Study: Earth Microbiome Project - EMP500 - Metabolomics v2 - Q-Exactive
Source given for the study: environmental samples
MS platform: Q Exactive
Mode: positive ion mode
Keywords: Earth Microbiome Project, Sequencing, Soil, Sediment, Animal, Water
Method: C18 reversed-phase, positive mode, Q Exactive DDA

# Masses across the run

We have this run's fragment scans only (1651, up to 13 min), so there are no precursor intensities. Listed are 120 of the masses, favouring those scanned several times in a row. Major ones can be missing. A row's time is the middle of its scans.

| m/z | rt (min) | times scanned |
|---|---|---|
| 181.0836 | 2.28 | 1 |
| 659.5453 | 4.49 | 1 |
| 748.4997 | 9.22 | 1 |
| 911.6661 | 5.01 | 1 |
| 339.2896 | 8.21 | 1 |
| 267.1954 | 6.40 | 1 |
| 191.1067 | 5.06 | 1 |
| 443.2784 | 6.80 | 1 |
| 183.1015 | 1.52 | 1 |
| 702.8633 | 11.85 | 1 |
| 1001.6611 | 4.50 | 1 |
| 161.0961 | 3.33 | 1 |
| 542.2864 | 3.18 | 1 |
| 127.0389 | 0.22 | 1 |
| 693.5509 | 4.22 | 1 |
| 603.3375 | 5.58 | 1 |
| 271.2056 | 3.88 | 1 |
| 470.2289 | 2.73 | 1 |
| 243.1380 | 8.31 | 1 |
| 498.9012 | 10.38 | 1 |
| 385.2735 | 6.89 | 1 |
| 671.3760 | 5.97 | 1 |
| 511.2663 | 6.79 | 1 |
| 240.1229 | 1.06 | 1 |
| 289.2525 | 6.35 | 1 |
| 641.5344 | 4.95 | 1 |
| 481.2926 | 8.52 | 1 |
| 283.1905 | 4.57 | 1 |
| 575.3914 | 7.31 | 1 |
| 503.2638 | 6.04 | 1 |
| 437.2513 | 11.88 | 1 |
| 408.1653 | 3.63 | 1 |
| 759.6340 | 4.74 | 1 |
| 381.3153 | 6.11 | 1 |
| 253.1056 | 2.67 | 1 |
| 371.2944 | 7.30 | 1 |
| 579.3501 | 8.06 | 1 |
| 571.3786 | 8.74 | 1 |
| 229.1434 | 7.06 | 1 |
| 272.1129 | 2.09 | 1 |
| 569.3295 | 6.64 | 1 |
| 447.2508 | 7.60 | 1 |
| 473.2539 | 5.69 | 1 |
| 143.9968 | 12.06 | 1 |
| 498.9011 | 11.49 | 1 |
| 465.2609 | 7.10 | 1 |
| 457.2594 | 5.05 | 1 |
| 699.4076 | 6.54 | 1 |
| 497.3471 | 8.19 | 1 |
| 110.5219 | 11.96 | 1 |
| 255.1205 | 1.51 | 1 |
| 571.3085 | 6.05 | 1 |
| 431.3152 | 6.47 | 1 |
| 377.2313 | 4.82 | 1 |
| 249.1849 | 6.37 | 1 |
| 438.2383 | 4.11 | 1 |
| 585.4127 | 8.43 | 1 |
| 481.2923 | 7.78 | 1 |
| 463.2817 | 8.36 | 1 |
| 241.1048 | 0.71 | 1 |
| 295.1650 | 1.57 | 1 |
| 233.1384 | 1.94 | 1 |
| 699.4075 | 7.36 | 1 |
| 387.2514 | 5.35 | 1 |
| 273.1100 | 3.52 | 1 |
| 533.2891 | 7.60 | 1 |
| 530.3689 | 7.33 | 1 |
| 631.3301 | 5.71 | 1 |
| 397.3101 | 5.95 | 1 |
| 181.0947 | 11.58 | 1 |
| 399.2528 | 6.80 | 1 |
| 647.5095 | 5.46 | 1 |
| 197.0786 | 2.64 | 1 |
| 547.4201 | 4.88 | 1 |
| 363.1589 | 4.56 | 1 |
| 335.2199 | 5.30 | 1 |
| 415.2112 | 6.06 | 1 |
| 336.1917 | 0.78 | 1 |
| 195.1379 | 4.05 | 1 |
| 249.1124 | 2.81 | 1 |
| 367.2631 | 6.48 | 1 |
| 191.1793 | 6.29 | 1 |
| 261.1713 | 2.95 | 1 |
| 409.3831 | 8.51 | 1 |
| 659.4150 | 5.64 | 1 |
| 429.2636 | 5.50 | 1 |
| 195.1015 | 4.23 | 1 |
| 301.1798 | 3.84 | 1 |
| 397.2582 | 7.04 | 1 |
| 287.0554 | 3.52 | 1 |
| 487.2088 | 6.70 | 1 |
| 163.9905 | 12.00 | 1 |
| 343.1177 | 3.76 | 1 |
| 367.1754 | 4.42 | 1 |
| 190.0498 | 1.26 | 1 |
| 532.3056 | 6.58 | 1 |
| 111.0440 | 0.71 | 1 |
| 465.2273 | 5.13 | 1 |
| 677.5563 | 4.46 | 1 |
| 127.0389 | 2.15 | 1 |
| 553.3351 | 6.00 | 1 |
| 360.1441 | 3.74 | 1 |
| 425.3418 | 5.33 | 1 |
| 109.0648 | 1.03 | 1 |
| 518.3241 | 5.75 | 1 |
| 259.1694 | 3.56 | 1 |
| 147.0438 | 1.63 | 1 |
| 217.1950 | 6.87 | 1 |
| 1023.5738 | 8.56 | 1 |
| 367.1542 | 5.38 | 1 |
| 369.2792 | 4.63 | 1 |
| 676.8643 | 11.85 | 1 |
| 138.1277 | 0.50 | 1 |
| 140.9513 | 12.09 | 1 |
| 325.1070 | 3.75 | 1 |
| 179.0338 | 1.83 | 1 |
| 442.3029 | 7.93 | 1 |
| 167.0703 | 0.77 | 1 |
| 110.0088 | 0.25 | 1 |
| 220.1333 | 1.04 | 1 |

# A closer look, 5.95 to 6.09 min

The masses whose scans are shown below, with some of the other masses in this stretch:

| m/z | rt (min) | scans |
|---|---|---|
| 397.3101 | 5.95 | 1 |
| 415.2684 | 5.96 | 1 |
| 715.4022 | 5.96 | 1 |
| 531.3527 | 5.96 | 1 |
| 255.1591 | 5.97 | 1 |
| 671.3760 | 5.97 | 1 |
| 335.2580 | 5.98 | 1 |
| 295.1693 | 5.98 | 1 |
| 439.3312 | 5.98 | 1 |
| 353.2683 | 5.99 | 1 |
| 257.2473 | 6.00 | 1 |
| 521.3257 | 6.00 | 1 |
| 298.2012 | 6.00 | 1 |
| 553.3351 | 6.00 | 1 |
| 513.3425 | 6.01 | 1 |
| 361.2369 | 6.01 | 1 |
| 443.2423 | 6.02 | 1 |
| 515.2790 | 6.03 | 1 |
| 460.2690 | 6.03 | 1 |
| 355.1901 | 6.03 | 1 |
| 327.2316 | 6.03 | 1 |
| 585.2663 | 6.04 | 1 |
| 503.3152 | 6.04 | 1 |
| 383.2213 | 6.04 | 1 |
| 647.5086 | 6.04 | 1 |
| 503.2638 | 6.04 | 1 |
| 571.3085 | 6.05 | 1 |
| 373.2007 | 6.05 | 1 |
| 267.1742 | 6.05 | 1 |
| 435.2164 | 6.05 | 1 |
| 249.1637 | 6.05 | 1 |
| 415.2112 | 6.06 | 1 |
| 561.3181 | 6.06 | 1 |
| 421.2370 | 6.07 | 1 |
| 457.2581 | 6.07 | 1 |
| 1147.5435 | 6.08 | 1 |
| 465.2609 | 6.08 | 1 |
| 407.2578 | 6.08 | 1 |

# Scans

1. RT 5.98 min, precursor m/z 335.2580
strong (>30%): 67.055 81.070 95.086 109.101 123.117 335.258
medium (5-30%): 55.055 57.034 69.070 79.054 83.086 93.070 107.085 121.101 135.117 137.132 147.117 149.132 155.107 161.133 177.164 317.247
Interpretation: Ion formula C21H35O3+; adduct and structure open.
Annotated peaks:
- m/z 55.055 C4H7+
- m/z 57.034 C3H5O+
- m/z 67.055 C5H7+
- m/z 69.070 C5H9+
- m/z 79.054 C6H7+
- m/z 81.070 C6H9+
- m/z 83.086 C6H11+
- m/z 93.070 C7H9+
- m/z 95.086 C7H11+
- m/z 107.085 C8H11+
- m/z 109.101 C8H13+
- m/z 123.117 C9H15+
- m/z 137.132 C10H17+
- m/z 147.117 C11H15+
- m/z 149.132 C11H17+
- m/z 155.107 C9H15O2+
- m/z 161.133 C12H17+
- m/z 177.164 C13H21+
- m/z 317.247 C21H33O2+
- m/z 335.258 C21H35O3+ precursor

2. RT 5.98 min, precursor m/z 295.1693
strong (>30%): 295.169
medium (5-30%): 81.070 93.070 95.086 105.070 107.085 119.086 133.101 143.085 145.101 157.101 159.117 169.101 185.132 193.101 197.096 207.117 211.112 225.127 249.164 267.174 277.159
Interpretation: Ion formula C20H23O2+; adduct and structure open. Likely class: Prenol lipids.
Annotated peaks:
- m/z 81.070 C6H9+
- m/z 93.070 C7H9+
- m/z 95.086 C7H11+
- m/z 105.070 C8H9+
- m/z 107.085 C8H11+
- m/z 119.086 C9H11+
- m/z 143.085 C11H11+
- m/z 157.101 C12H13+
- m/z 169.101 C13H13+
- m/z 185.132 C14H17+
- m/z 193.101 C15H13+
- m/z 197.096 C14H13O+
- m/z 207.117 C16H15+
- m/z 211.112 C15H15O+
- m/z 225.127 C16H17O+
- m/z 249.164 C19H21+
- m/z 267.174 C19H23O+
- m/z 277.159 C20H21O+
- m/z 295.169 C20H23O2+ precursor

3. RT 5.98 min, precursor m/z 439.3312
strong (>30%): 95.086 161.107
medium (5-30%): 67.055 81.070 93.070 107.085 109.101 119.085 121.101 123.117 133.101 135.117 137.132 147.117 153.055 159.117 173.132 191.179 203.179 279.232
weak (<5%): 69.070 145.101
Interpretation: Ion formula probably C28H43N2O2+.
Annotated peaks:
- m/z 67.055 C5H7+
- m/z 69.070 C5H9+
- m/z 81.070 C6H9+
- m/z 93.070 C7H9+
- m/z 95.086 C7H11+
- m/z 107.085 C8H11+
- m/z 109.101 C8H13+
- m/z 119.085 C9H11+
- m/z 123.117 C9H15+
- m/z 137.132 C10H17+
- m/z 147.117 C11H15+
- m/z 161.107 C10H13N2+
- m/z 173.132 C13H17+
- m/z 191.179 C14H23+
- m/z 203.179 C15H23+
- m/z 279.232 C18H31O2+

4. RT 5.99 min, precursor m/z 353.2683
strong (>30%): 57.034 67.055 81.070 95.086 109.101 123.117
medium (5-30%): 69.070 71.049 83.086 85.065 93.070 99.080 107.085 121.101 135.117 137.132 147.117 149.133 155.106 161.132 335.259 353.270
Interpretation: A weak lead: MG 18:3, C21H36O4, [M+H]+.
Annotated peaks:
- m/z 57.034 C3H5O+
- m/z 67.055 C5H7+
- m/z 69.070 C5H9+
- m/z 71.049 C4H7O+
- m/z 81.070 C6H9+
- m/z 83.086 C6H11+
- m/z 85.065 C5H9O+
- m/z 93.070 C7H9+
- m/z 95.086 C7H11+
- m/z 99.080 C6H11O+
- m/z 107.085 C8H11+
- m/z 109.101 C8H13+
- m/z 123.117 C9H15+
- m/z 137.132 C10H17+
- m/z 147.117 C11H15+
- m/z 149.133 C11H17+
- m/z 155.106 C9H15O2+
- m/z 161.132 C12H17+
- m/z 335.259 C21H35O3+
- m/z 353.270 C21H37O4+ precursor

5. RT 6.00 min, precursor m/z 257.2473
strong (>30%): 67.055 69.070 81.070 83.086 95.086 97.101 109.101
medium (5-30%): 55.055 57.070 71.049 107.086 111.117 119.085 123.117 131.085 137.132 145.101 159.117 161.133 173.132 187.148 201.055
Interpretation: Ion formula C16H33O2+; adduct and structure open.
Annotated peaks:
- m/z 55.055 C4H7+
- m/z 57.070 C4H9+
- m/z 67.055 C5H7+
- m/z 69.070 C5H9+
- m/z 71.049 C4H7O+
- m/z 81.070 C6H9+
- m/z 83.086 C6H11+
- m/z 95.086 C7H11+
- m/z 97.101 C7H13+
- m/z 107.086 C8H11+
- m/z 109.101 C8H13+
- m/z 111.117 C8H15+
- m/z 123.117 C9H15+
- m/z 137.132 C10H17+
Structure candidates for C16H32O2 [M+H]+, most likely first:
- 16-hydroxyhexadecan-2-one, CC(=O)CCCCCCCCCCCCCCO 0.09
- OCCCCCCC=CCCCCCCCCO (in silico) 0.08
- something else 0.83

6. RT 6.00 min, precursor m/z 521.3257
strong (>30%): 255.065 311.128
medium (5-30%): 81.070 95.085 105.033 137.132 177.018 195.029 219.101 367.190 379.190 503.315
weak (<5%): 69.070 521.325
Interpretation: Ion formula probably C33H45O5+.
Annotated peaks:
- m/z 69.070 C5H9+
- m/z 81.070 C6H9+
- m/z 95.085 C7H11+
- m/z 105.033 C7H5O+
- m/z 137.132 C10H17+
- m/z 177.018 C9H5O4+
- m/z 195.029 C9H7O5+
- m/z 219.101 C13H15O3+
- m/z 255.065 C15H11O4+
- m/z 311.128 C19H19O4+
- m/z 367.190 C23H27O4+
- m/z 379.190 C24H27O4+
- m/z 503.315 C33H43O4+
- m/z 521.325 C33H45O5+ precursor

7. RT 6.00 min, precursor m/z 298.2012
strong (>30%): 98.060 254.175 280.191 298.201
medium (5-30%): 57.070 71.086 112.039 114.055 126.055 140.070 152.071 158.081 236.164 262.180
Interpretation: Tentatively penicillenol A2, CCCCCCC(C)C(O)=C1C(=O)C(C(C)O)N(C)C1=O (C16H27NO4, [M+H]+).
Annotated peaks:
- m/z 57.070 C4H9+
- m/z 71.086 C5H11+
- m/z 98.060 C5H8NO+
- m/z 112.039 C5H6NO2+
- m/z 114.055 C5H8NO2+
- m/z 126.055 C6H8NO2+
- m/z 140.070 C7H10NO2+
- m/z 152.071 C8H10NO2+
- m/z 158.081 C7H12NO3+
- m/z 236.164 C14H22NO2+
- m/z 254.175 C14H24NO3+
- m/z 262.180 C16H24NO2+
- m/z 280.191 C16H26NO3+
- m/z 298.201 C16H28NO4+ precursor
Structure candidates for C16H27NO4 [M+H]+, most likely first:
- penicillenol A2, CCCCCCC(C)C(O)=C1C(=O)C(C(C)O)N(C)C1=O 0.66
- something else 0.34

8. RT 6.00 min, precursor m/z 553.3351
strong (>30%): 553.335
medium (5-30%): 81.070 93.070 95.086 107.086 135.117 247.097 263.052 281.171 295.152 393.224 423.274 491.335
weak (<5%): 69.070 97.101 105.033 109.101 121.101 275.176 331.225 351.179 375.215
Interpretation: Likely formula C28H50O9 ([M+Na]+, ion C28H50NaO9+). A better scan would help confirm this.
Annotated peaks:
- m/z 69.070 C5H9+
- m/z 81.070 C6H9+
- m/z 93.070 C7H9+
- m/z 95.086 C7H11+
- m/z 97.101 C7H13+
- m/z 105.033 C7H5O+
- m/z 107.086 C8H11+
- m/z 109.101 C8H13+
- m/z 247.097 C14H15O4+
- m/z 281.171 C14H26NaO4+
- m/z 295.152 C14H24NaO5+
- m/z 331.225 C19H32NaO3+
- m/z 351.179 C17H28NaO6+
- m/z 375.215 C20H32NaO5+
- m/z 393.224 C20H34NaO6+
- m/z 423.274 C24H39O6+
- m/z 491.335 C27H48NaO6+
- m/z 553.335 C28H50NaO9+ precursor

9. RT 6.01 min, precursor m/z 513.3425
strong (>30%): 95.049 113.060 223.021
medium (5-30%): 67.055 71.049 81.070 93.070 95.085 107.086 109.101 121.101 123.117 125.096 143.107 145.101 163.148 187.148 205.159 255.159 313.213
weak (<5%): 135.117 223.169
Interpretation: Appears at about the same time as scan 8, and the two masses fit one molecule, C28H50O9, as [M+Na]+ there and [M+H-H2O]+ here. The ion is then C28H49O8+.
Annotated peaks:
- m/z 67.055 C5H7+
- m/z 71.049 C4H7O+
- m/z 81.070 C6H9+
- m/z 93.070 C7H9+
- m/z 95.049 C6H7O+
- m/z 95.085 C7H11+
- m/z 107.086 C8H11+
- m/z 109.101 C8H13+
- m/z 113.060 C6H9O2+
- m/z 123.117 C9H15+
- m/z 125.096 C8H13O+
- m/z 143.107 C8H15O2+
- m/z 163.148 C12H19+
- m/z 187.148 C14H19+
- m/z 205.159 C14H21O+
- m/z 223.169 C14H23O2+
- m/z 255.159 C14H23O4+

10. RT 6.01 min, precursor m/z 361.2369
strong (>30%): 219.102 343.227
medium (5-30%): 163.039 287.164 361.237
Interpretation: Likely formula C22H32O4 ([M+H]+, ion C22H33O4+).
Annotated peaks:
- m/z 163.039 C9H7O3+
- m/z 219.102 C13H15O3+
- m/z 287.164 C18H23O3+
- m/z 343.227 C22H31O3+
- m/z 361.237 C22H33O4+ precursor
Structure candidates for C22H32O4 [M+H]+, most likely first:
- Cannabigerolic acid, CCCCCc1cc(O)c(CC=C(C)CCC=C(C)C)c(O)c1C(=O)O 0.26
- CCCCCc1cc2c(c(O)c1C(=O)O)CC=C(C)CCCC(C)(C)O2 0.04
- something else 0.70

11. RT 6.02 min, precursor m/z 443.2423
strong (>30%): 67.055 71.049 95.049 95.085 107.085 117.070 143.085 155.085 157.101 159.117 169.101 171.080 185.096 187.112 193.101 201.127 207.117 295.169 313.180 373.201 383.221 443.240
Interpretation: Ion formula C26H35O6+; adduct and structure open.
Annotated peaks:
- m/z 67.055 C5H7+
- m/z 71.049 C4H7O+
- m/z 95.049 C6H7O+
- m/z 95.085 C7H11+
- m/z 107.085 C8H11+
- m/z 117.070 C9H9+
- m/z 143.085 C11H11+
- m/z 155.085 C12H11+
- m/z 157.101 C12H13+
- m/z 169.101 C13H13+
- m/z 171.080 C12H11O+
- m/z 185.096 C13H13O+
- m/z 187.112 C13H15O+
- m/z 193.101 C15H13+
- m/z 201.127 C14H17O+
- m/z 207.117 C16H15+
- m/z 295.169 C20H23O2+
- m/z 313.180 C20H25O3+
- m/z 373.201 C22H29O5+
- m/z 383.221 C24H31O4+
- m/z 443.240 C26H35O6+ precursor

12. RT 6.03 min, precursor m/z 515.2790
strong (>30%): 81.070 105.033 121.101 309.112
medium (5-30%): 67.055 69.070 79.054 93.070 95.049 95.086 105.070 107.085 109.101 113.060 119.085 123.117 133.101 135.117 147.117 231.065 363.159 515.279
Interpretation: Ion formula C33H39O5+; adduct and structure open.
Annotated peaks:
- m/z 67.055 C5H7+
- m/z 69.070 C5H9+
- m/z 79.054 C6H7+
- m/z 81.070 C6H9+
- m/z 93.070 C7H9+
- m/z 95.049 C6H7O+
- m/z 95.086 C7H11+
- m/z 105.033 C7H5O+
- m/z 105.070 C8H9+
- m/z 107.085 C8H11+
- m/z 109.101 C8H13+
- m/z 113.060 C6H9O2+
- m/z 119.085 C9H11+
- m/z 123.117 C9H15+
- m/z 147.117 C11H15+
- m/z 231.065 C13H11O4+
- m/z 309.112 C19H17O4+
- m/z 363.159 C23H23O4+
- m/z 515.279 C33H39O5+ precursor

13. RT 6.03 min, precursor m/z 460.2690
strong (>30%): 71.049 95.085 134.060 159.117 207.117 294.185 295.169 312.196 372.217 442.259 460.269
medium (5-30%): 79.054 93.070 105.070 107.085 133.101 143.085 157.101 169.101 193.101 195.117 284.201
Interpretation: Ion formula C26H38NO6+; adduct and structure open.
Annotated peaks:
- m/z 71.049 C4H7O+
- m/z 79.054 C6H7+
- m/z 93.070 C7H9+
- m/z 95.085 C7H11+
- m/z 105.070 C8H9+
- m/z 107.085 C8H11+
- m/z 134.060 C8H8NO+
- m/z 143.085 C11H11+
- m/z 157.101 C12H13+
- m/z 169.101 C13H13+
- m/z 193.101 C15H13+
- m/z 195.117 C15H15+
- m/z 207.117 C16H15+
- m/z 284.201 C19H26NO+
- m/z 294.185 C20H24NO+
- m/z 295.169 C20H23O2+
- m/z 312.196 C20H26NO2+
- m/z 372.217 C22H30NO4+
- m/z 442.259 C26H36NO5+
- m/z 460.269 C26H38NO6+ precursor

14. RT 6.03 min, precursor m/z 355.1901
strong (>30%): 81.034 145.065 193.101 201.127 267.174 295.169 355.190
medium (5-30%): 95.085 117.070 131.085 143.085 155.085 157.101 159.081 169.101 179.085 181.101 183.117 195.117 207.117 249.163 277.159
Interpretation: Ion formula C22H27O4+; adduct and structure open.
Annotated peaks:
- m/z 81.034 C5H5O+
- m/z 95.085 C7H11+
- m/z 117.070 C9H9+
- m/z 131.085 C10H11+
- m/z 143.085 C11H11+
- m/z 145.065 C10H9O+
- m/z 155.085 C12H11+
- m/z 157.101 C12H13+
- m/z 159.081 C11H11O+
- m/z 169.101 C13H13+
- m/z 179.085 C14H11+
- m/z 181.101 C14H13+
- m/z 183.117 C14H15+
- m/z 193.101 C15H13+
- m/z 195.117 C15H15+
- m/z 201.127 C14H17O+
- m/z 207.117 C16H15+
- m/z 249.163 C19H21+
- m/z 267.174 C19H23O+
- m/z 277.159 C20H21O+
- m/z 295.169 C20H23O2+
- m/z 355.190 C22H27O4+ precursor

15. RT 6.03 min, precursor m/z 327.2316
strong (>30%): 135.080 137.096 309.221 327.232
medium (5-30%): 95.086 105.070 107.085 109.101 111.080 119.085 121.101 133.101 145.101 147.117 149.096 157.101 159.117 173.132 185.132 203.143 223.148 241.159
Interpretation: Ion formula C22H31O2+; adduct and structure open.
Annotated peaks:
- m/z 95.086 C7H11+
- m/z 105.070 C8H9+
- m/z 107.085 C8H11+
- m/z 109.101 C8H13+
- m/z 111.080 C7H11O+
- m/z 119.085 C9H11+
- m/z 135.080 C9H11O+
- m/z 137.096 C9H13O+
- m/z 147.117 C11H15+
- m/z 149.096 C10H13O+
- m/z 157.101 C12H13+
- m/z 173.132 C13H17+
- m/z 185.132 C14H17+
- m/z 203.143 C14H19O+
- m/z 223.148 C17H19+
- m/z 241.159 C17H21O+
- m/z 309.221 C22H29O+
- m/z 327.232 C22H31O2+ precursor

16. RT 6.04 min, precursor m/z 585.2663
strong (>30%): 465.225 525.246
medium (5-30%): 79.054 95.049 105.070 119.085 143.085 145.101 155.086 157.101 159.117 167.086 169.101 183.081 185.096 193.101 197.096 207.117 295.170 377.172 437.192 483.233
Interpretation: Tentatively C=CC(C)=CCC1(C)C(C)C(OC(=O)CCC)C(O)C23C(=CC(OC(C)=O)CC12)C(OC(C)=O)OC3OC(C)=O or a related isomer (C30H42O10, [M+Na]+).
Annotated peaks:
- m/z 79.054 C6H7+
- m/z 95.049 C6H7O+
- m/z 105.070 C8H9+
- m/z 119.085 C9H11+
- m/z 143.085 C11H11+
- m/z 155.086 C12H11+
- m/z 157.101 C12H13+
- m/z 167.086 C13H11+
- m/z 169.101 C13H13+
- m/z 183.081 C13H11O+
- m/z 185.096 C13H13O+
- m/z 193.101 C15H13+
- m/z 197.096 C14H13O+
- m/z 207.117 C16H15+
- m/z 295.170 C20H23O2+
- m/z 377.172 C22H26NaO4+
- m/z 465.225 C26H34NaO6+
- m/z 525.246 C28H38NaO8+

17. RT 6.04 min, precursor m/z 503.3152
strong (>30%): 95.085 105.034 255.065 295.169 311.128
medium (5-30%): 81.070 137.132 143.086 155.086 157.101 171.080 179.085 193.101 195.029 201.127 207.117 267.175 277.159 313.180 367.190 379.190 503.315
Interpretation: Tentative formulas, best first: C33H43O4+, score 0.83. Assuming C33H43O4+: fragments: 379.190 C24H27O4+, 367.190 C23H27O4+, 313.180 C20H25O3+, 311.128 C19H19O4+, 295.169 C20H23O2+, 277.159 C20H21O+, 267.175 C19H23O+, 255.065 C15H11O4+, 207.117 C16H15+, 201.127 C14H17O+, 193.101 C15H13+, 179.085 C14H11+, 171.080 C12H11O+, 157.101 C12H13+, 155.086 C12H11+, 143.086 C11H11+, 137.132 C10H17+, 105.034 C7H5O+, 95.085 C7H11+, 81.070 C6H9+. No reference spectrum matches.

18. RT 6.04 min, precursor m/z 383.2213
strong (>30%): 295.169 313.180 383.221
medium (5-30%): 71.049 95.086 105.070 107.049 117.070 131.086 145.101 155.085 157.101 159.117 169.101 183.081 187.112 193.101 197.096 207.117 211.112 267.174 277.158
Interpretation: Ion formula probably C24H31O4+.
Annotated peaks:
- m/z 71.049 C4H7O+
- m/z 95.086 C7H11+
- m/z 105.070 C8H9+
- m/z 107.049 C7H7O+
- m/z 117.070 C9H9+
- m/z 131.086 C10H11+
- m/z 155.085 C12H11+
- m/z 157.101 C12H13+
- m/z 169.101 C13H13+
- m/z 183.081 C13H11O+
- m/z 187.112 C13H15O+
- m/z 193.101 C15H13+
- m/z 197.096 C14H13O+
- m/z 207.117 C16H15+
- m/z 211.112 C15H15O+
- m/z 267.174 C19H23O+
- m/z 277.158 C20H21O+
- m/z 295.169 C20H23O2+
- m/z 313.180 C20H25O3+
- m/z 383.221 C24H31O4+ precursor

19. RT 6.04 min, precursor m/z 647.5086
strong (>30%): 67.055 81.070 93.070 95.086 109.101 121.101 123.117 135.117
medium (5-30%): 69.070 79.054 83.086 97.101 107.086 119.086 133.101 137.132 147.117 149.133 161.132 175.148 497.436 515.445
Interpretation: Tentative formulas, best first: C36H71O9+, score 0.79. Top candidate: [M+H]+ of C36H70O9. Assuming C36H71O9+: fragments: 515.445 C34H59O3+, 497.436 C34H57O2+, 175.148 C13H19+, 161.132 C12H17+, 149.133 C11H17+, 147.117 C11H15+, 137.132 C10H17+, 123.117 C9H15+, 119.086 C9H11+, 109.101 C8H13+, 107.086 C8H11+, 97.101 C7H13+, 95.086 C7H11+, 93.070 C7H9+, 83.086 C6H11+, 81.070 C6H9+, 79.054 C6H7+, 69.070 C5H9+, 67.055 C5H7+. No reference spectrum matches.

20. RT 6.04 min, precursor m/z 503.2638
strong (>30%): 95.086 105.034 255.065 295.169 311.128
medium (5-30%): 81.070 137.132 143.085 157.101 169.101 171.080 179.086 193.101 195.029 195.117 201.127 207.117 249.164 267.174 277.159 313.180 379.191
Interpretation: Ion formula probably C28H39O8+.
Annotated peaks:
- m/z 81.070 C6H9+
- m/z 95.086 C7H11+
- m/z 105.034 C7H5O+
- m/z 137.132 C10H17+
- m/z 143.085 C11H11+
- m/z 157.101 C12H13+
- m/z 169.101 C13H13+
- m/z 171.080 C12H11O+
- m/z 179.086 C14H11+
- m/z 193.101 C15H13+
- m/z 195.029 C9H7O5+
- m/z 195.117 C15H15+
- m/z 201.127 C14H17O+
- m/z 207.117 C16H15+
- m/z 249.164 C19H21+
- m/z 255.065 C15H11O4+
- m/z 267.174 C19H23O+
- m/z 277.159 C20H21O+
- m/z 295.169 C20H23O2+
- m/z 311.128 C19H19O4+
- m/z 313.180 C20H25O3+

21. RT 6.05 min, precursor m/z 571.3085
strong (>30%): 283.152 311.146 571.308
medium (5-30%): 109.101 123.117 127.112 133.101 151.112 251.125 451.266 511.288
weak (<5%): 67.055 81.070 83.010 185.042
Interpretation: Losses from the precursor: C2H4O2 to 511.288. Small ions: 151.112 C10H15O+, 127.112 C8H15O+, 123.117 C9H15+, 109.101 C8H13+. Tentative formulas, best first: C27H48NaO11+, score 0.13. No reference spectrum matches.

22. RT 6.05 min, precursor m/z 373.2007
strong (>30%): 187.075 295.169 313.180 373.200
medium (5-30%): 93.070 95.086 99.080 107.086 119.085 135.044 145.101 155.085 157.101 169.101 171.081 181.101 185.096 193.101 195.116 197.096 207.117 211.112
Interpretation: Ion formula C22H29O5+; adduct and structure open.
Annotated peaks:
- m/z 93.070 C7H9+
- m/z 95.086 C7H11+
- m/z 99.080 C6H11O+
- m/z 107.086 C8H11+
- m/z 119.085 C9H11+
- m/z 135.044 C8H7O2+
- m/z 155.085 C12H11+
- m/z 157.101 C12H13+
- m/z 169.101 C13H13+
- m/z 171.081 C12H11O+
- m/z 181.101 C14H13+
- m/z 185.096 C13H13O+
- m/z 187.075 C12H11O2+
- m/z 193.101 C15H13+
- m/z 195.116 C15H15+
- m/z 197.096 C14H13O+
- m/z 207.117 C16H15+
- m/z 211.112 C15H15O+
- m/z 295.169 C20H23O2+
- m/z 313.180 C20H25O3+
- m/z 373.200 C22H29O5+ precursor

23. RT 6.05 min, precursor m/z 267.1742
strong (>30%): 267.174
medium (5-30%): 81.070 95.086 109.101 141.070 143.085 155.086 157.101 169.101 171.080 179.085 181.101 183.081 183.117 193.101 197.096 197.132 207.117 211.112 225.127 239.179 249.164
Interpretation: Level 3: related to the [M+H-2H2O]+ ion of 7-hydroxy-10-(hydroxymethyl)-4,8,11,15-tetramethylbicyclo[11.2.0]pentadeca-4,8,14-trien-6-one, CC1=CC(=O)C(O)C(C)=CC(CO)C(C)CC2C=C(C)C2CC1, with -CH4 (-16.0313 Da). That gives C19H23O+. The formula is firmer than the structure.
Annotated peaks:
- m/z 81.070 C6H9+
- m/z 95.086 C7H11+
- m/z 109.101 C8H13+
- m/z 141.070 C11H9+
- m/z 143.085 C11H11+
- m/z 155.086 C12H11+
- m/z 157.101 C12H13+
- m/z 169.101 C13H13+
- m/z 171.080 C12H11O+
- m/z 179.085 C14H11+
- m/z 181.101 C14H13+
- m/z 183.081 C13H11O+
- m/z 183.117 C14H15+
- m/z 193.101 C15H13+
- m/z 197.096 C14H13O+
- m/z 197.132 C15H17+
- m/z 207.117 C16H15+
- m/z 211.112 C15H15O+
- m/z 225.127 C16H17O+
- m/z 239.179 C18H23+
- m/z 249.164 C19H21+
- m/z 267.174 C19H23O+ precursor

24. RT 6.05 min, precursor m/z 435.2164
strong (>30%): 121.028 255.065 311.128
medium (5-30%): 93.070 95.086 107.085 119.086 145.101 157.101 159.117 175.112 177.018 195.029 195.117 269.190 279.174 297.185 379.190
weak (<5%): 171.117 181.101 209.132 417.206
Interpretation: Ion formula probably C27H31O5+.
Annotated peaks:
- m/z 93.070 C7H9+
- m/z 95.086 C7H11+
- m/z 107.085 C8H11+
- m/z 119.086 C9H11+
- m/z 121.028 C7H5O2+
- m/z 157.101 C12H13+
- m/z 171.117 C13H15+
- m/z 175.112 C12H15O+
- m/z 177.018 C9H5O4+
- m/z 181.101 C14H13+
- m/z 195.029 C9H7O5+
- m/z 195.117 C15H15+
- m/z 209.132 C16H17+
- m/z 255.065 C15H11O4+
- m/z 269.190 C19H25O+
- m/z 279.174 C20H23O+
- m/z 297.185 C20H25O2+
- m/z 311.128 C19H19O4+
- m/z 379.190 C24H27O4+
- m/z 417.206 C27H29O4+

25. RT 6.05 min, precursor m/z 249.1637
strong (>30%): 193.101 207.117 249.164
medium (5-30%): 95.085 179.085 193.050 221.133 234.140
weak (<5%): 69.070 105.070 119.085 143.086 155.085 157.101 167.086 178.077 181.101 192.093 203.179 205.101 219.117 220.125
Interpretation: Ion formula C19H21+; adduct and structure open.
Annotated peaks:
- m/z 69.070 C5H9+
- m/z 95.085 C7H11+
- m/z 105.070 C8H9+
- m/z 119.085 C9H11+
- m/z 143.086 C11H11+
- m/z 155.085 C12H11+
- m/z 157.101 C12H13+
- m/z 167.086 C13H11+
- m/z 179.085 C14H11+
- m/z 181.101 C14H13+
- m/z 192.093 C15H12+•
- m/z 193.101 C15H13+
- m/z 205.101 C16H13+
- m/z 207.117 C16H15+
- m/z 219.117 C17H15+
- m/z 220.125 C17H16+•
- m/z 221.133 C17H17+
- m/z 234.140 C18H18+•
- m/z 249.164 C19H21+ precursor

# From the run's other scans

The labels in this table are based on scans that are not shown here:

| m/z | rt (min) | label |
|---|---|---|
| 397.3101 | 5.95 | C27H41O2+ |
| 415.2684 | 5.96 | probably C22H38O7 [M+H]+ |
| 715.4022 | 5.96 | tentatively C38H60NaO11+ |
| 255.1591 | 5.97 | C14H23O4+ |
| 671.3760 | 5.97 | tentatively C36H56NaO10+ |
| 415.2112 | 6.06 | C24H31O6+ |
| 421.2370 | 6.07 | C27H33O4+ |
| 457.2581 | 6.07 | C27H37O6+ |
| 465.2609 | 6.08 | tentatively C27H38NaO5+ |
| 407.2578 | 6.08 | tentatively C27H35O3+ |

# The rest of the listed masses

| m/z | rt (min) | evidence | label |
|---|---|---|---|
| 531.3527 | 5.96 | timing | probably [M+H]+ of the molecule that gives 553.3351 (C28H50O9) |
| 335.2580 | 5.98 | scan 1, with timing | probably [M+H-H2O]+ of the molecule that gives 353.2683 (tentatively MG 18:3) |
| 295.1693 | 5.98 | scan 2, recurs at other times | C20H23O2+ (perhaps background, or a peak's tail) |
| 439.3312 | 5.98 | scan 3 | tentatively C28H43N2O2+ |
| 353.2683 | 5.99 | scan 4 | tentatively MG 18:3, C21H36O4 [M+H]+ |
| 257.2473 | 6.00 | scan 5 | C16H33O2+ |
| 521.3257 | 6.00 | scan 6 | tentatively C33H45O5+ |
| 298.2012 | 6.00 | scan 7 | tentatively penicillenol A2, C16H27NO4 [M+H]+ |
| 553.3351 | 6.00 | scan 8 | probably C28H50O9 [M+Na]+ |
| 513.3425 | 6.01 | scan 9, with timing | probably [M+H-H2O]+ of the molecule that gives 553.3351 (C28H50O9) |
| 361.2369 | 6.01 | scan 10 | probably C22H32O4 [M+H]+ |
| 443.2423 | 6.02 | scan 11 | C26H35O6+ |
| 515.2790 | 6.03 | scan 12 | C33H39O5+ |
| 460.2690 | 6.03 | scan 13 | C26H38NO6+ |
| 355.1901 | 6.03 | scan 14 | C22H27O4+ |
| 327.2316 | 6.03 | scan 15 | C22H31O2+ |
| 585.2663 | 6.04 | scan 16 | tentatively C=CC(C)=CCC1(C)C(C)C(OC(=O)CCC)C(O)C23C(=CC(OC(C)=O)CC12)C(OC(C)=O)OC3OC(C)=O or an isomer, C30H42O10 [M+Na]+ |
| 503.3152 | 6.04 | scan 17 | unassigned |
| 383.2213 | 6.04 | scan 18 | tentatively C24H31O4+ |
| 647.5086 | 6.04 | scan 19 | unassigned |
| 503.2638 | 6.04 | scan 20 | tentatively C28H39O8+ |
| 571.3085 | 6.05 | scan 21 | unassigned |
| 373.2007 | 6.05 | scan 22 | C22H29O5+ |
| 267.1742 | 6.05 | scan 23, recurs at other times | C19H23O+ (perhaps background, or a peak's tail) |
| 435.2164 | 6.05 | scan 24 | tentatively C27H31O5+ |
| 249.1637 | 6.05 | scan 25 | C19H21+ |
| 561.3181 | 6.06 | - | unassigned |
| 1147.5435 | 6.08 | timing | probably [2M+Na]+ of the molecule that gives 585.2663 (C30H42O10) |

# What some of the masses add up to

- At 5.99 min, 2 masses probably come from one molecule, tentatively MG 18:3 (C21H36O4): 353.2683 [M+H]+ and 335.2580 [M+H-H2O]+.
- At 6.00 min, 3 masses probably come from one molecule, C28H50O9: 553.3351 [M+Na]+, 531.3527 [M+H]+ and 513.3425 [M+H-H2O]+.
- At 6.04 min, 2 masses probably come from one molecule, tentatively C=CC(C)=CCC1(C)C(C)C(OC(=O)CCC)C(O)C23C(=CC(OC(C)=O)CC12)C(OC(C)=O)OC3OC(C)=O or an isomer (C30H42O10): 585.2663 [M+Na]+ and 1147.5435 [2M+Na]+.